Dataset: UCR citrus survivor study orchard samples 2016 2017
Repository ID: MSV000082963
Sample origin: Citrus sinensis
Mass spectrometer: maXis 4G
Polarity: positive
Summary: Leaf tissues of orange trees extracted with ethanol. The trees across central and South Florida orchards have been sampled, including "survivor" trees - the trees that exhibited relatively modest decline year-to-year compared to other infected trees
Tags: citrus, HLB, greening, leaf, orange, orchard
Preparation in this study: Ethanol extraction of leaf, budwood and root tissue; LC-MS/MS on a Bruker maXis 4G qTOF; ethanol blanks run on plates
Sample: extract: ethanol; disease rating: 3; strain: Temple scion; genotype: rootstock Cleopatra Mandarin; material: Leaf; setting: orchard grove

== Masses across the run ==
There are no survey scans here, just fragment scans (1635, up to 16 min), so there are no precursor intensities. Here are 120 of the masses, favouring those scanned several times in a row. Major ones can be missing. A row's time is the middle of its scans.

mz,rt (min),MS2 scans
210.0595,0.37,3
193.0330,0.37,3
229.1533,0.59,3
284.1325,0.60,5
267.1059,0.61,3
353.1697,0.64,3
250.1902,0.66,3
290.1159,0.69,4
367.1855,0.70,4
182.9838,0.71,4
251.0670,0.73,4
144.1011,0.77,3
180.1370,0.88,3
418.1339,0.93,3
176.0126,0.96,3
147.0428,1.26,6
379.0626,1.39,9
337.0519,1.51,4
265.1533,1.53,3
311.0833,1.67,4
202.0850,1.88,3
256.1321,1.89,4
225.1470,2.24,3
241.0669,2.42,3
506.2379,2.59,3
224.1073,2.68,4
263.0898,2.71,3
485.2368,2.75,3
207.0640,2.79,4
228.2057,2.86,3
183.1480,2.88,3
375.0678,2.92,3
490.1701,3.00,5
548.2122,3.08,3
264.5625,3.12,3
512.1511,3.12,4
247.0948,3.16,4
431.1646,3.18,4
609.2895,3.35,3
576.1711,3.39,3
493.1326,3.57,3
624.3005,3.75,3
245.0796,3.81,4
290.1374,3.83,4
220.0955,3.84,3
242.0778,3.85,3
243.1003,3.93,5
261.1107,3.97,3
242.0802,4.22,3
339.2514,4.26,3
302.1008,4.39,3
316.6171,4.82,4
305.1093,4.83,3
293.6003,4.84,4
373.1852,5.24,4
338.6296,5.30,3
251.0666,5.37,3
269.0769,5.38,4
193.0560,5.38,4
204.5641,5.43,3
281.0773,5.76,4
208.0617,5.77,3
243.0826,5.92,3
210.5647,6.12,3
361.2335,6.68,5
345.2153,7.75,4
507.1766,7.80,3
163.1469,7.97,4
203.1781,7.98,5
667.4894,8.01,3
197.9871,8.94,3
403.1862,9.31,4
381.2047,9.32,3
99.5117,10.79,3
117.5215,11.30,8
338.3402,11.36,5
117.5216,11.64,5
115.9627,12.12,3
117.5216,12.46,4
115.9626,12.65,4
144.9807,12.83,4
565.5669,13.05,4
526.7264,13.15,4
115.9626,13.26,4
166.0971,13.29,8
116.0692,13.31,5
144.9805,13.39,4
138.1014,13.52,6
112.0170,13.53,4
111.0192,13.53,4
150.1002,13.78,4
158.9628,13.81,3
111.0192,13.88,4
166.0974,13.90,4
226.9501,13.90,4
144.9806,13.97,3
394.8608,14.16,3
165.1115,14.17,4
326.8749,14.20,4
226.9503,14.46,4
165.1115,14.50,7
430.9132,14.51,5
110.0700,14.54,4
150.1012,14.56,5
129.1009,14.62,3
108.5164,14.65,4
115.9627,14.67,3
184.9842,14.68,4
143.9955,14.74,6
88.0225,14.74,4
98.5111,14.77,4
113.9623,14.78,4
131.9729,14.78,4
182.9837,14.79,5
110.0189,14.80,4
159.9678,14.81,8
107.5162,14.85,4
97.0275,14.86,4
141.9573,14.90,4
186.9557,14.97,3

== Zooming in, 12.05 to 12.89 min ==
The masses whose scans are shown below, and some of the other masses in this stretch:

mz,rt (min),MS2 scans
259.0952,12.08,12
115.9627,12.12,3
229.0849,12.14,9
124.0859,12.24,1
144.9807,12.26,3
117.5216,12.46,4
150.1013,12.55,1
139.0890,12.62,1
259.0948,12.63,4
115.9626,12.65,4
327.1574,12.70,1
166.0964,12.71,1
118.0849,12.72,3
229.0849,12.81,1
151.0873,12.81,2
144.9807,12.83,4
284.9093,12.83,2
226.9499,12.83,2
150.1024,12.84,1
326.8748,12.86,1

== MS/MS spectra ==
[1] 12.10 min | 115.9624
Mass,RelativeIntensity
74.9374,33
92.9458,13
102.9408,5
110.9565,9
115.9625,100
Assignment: Likely inorganic or metal-containing ion. A better scan would help confirm this. Estimated probability 0.72.

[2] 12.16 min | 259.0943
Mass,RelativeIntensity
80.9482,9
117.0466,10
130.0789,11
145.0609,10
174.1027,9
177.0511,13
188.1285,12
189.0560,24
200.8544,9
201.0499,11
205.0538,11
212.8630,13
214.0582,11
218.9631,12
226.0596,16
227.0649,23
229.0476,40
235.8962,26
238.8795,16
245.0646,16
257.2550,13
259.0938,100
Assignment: Composition C15H15O4+; not identified further. A better scan would help confirm this.

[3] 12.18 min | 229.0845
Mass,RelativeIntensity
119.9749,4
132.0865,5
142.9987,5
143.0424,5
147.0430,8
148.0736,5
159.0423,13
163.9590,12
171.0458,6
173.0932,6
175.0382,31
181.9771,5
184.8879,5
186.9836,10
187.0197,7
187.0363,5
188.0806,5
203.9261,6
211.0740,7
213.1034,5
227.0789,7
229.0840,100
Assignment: Tentative composition C14H13O3+.

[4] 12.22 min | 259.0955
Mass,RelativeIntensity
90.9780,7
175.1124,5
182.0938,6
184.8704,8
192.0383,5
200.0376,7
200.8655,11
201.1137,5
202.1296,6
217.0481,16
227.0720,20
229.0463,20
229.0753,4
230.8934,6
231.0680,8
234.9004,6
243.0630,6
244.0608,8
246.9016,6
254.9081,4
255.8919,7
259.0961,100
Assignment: Tentative composition C15H15O4+.

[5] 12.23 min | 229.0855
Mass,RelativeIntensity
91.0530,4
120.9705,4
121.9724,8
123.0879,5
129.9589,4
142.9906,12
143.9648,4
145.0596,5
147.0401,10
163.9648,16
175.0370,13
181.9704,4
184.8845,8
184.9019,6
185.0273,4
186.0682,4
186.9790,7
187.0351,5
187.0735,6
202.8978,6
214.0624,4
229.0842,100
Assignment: Tentative composition C14H13O3+.

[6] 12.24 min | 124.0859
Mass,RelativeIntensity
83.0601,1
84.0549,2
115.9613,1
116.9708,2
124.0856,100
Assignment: Composition C6H10N3+; not identified further. A better scan would help confirm this. Estimated probability 0.96.
Peak assignments:
m/z 83.0601 C4H7N2+ (C2H3N lost)
m/z 84.0549 C3H6N3+ (C3H4 lost)
m/z 124.0856 precursor

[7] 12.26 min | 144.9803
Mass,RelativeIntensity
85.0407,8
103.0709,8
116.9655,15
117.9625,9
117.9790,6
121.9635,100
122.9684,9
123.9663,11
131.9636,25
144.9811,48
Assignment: Likely inorganic or metal-containing ion. Estimated probability 0.80.

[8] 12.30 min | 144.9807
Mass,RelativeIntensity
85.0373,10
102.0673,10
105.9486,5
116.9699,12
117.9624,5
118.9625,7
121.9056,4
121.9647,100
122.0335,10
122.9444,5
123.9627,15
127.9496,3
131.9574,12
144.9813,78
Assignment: Likely inorganic or metal-containing ion. Estimated probability 0.80.

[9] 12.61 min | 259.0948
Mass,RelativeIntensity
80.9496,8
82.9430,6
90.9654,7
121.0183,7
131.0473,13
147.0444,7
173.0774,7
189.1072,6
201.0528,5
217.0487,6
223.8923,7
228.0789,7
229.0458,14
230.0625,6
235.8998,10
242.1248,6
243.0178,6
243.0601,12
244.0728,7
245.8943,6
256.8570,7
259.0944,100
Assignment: Composition C15H15O4+; not identified further. A better scan would help confirm this.

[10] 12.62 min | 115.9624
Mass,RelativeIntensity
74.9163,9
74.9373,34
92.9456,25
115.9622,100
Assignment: Likely inorganic or metal-containing ion. A better scan would help confirm this. Estimated probability 0.76.

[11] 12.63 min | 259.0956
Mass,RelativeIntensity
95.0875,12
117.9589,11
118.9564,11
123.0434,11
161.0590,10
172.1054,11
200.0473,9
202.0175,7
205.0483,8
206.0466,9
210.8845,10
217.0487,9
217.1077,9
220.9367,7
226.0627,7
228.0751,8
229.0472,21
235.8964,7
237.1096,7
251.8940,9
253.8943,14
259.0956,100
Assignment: Tentative composition C15H15O4+.

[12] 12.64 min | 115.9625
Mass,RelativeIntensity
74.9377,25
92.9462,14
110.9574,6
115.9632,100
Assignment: Likely inorganic or metal-containing ion. Estimated probability 0.80.

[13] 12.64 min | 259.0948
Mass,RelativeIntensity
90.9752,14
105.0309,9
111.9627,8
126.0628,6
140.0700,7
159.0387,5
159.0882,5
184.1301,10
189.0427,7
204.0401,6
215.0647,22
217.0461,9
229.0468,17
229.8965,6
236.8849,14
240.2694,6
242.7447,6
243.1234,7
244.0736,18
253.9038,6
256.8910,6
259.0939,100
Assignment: Composition C15H15O4+; not identified further. A better scan would help confirm this.

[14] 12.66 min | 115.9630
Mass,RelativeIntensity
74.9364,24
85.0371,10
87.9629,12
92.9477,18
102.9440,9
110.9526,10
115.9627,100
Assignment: Likely inorganic or metal-containing ion. A better scan would help confirm this. Estimated probability 0.78.

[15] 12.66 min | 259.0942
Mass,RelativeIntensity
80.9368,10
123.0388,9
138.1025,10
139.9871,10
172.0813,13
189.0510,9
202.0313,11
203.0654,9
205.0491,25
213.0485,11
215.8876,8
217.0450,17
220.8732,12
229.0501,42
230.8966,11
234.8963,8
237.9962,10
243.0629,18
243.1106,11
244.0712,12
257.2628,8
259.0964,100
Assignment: Composition C15H15O4+; not identified further. A better scan would help confirm this.

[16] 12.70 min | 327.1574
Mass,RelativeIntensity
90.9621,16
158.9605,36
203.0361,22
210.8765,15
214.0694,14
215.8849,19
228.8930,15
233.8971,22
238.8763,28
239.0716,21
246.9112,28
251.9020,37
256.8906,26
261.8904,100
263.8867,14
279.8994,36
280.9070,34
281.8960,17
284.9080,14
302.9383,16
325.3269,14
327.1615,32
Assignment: Tentative composition C20H23O4+. A better scan would help confirm this. Some main peaks are unassigned, so the spectrum may be mixed.

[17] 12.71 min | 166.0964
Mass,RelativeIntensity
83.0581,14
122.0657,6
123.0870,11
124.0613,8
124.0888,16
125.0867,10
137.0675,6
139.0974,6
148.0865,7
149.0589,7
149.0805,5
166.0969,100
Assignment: Tentative composition C8H12N3O+. A better scan would help confirm this.

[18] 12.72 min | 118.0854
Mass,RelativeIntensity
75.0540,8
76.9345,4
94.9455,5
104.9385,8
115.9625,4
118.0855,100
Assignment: Tentative composition C5H12NO2+. A better scan would help confirm this.

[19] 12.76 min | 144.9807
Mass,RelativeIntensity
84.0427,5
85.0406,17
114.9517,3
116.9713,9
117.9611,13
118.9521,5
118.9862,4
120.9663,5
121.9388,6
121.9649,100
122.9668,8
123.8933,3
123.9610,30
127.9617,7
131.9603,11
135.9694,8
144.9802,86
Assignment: Likely inorganic or metal-containing ion. A better scan would help confirm this. Estimated probability 0.57.

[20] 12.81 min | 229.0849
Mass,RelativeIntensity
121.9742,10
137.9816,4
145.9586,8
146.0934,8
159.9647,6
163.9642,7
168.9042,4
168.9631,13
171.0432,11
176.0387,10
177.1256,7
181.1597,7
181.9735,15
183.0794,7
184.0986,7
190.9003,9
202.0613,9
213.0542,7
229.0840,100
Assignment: Composition C14H13O3+; not identified further. A better scan would help confirm this.

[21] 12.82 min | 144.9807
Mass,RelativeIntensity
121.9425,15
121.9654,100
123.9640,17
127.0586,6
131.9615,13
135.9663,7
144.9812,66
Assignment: Likely inorganic or metal-containing ion. A better scan would help confirm this. Estimated probability 0.73.

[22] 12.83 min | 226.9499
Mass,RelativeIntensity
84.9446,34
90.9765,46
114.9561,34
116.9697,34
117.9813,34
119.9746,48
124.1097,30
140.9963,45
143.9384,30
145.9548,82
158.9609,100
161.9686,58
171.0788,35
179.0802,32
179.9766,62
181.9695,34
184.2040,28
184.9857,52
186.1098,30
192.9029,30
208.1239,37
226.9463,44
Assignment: Likely salt cluster ion. A better scan would help confirm this. Estimated probability 0.76.

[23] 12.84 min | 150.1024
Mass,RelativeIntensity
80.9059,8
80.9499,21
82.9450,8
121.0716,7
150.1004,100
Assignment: Tentative composition C8H12N3+. A better scan would help confirm this.

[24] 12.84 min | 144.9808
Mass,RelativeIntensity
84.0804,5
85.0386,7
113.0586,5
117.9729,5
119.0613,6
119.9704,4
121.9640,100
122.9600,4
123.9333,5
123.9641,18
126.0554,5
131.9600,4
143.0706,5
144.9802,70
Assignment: Likely inorganic or metal-containing ion. Estimated probability 0.80.

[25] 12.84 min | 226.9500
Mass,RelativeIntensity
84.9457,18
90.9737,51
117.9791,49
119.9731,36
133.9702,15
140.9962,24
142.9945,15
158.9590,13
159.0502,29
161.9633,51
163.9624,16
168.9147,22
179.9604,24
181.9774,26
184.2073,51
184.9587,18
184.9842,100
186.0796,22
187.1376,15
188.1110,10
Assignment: Likely salt cluster ion. A better scan would help confirm this. Estimated probability 0.75.

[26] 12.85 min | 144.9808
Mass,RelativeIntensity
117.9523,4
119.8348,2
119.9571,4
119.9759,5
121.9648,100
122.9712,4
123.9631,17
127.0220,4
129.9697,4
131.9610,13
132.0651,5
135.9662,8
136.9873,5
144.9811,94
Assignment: Likely inorganic or metal-containing ion. Estimated probability 0.80.

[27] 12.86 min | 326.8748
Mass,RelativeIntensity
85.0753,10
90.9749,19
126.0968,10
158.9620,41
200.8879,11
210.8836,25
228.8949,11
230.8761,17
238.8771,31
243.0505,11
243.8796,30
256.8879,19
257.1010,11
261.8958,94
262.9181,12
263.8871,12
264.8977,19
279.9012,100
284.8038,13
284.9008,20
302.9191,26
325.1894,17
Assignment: Mass differences fit H3PO4 to 228.8949. Small ions: 85.0753 C4H9N2+. No formula scored well. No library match.

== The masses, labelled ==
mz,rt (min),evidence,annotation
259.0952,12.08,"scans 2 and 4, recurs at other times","probably C15H15O4+ (perhaps background, or a peak's tail)"
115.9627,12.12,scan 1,probably an inorganic or metal-containing ion
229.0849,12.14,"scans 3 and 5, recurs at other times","tentatively C14H13O3+ (perhaps background, or a peak's tail)"
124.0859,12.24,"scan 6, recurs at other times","probably C6H10N3+ (perhaps background, or a peak's tail)"
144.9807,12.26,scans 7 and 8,probably an inorganic or metal-containing ion
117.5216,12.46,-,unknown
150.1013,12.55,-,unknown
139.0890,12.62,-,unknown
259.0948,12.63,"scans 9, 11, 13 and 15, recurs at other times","probably C15H15O4+ (perhaps background, or a peak's tail)"
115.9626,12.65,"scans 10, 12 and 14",probably an inorganic or metal-containing ion
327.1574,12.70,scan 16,tentatively C20H23O4+ (the spectrum may be mixed)
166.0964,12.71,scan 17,tentatively C8H12N3O+
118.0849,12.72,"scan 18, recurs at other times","tentatively C5H12NO2+ (perhaps background, or a peak's tail)"
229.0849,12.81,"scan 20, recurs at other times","probably C14H13O3+ (perhaps background, or a peak's tail)"
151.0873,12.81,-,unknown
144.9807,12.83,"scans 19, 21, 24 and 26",probably an inorganic or metal-containing ion
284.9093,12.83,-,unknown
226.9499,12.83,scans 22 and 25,probably a salt cluster ion
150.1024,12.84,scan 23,tentatively C8H12N3+
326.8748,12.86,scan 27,unknown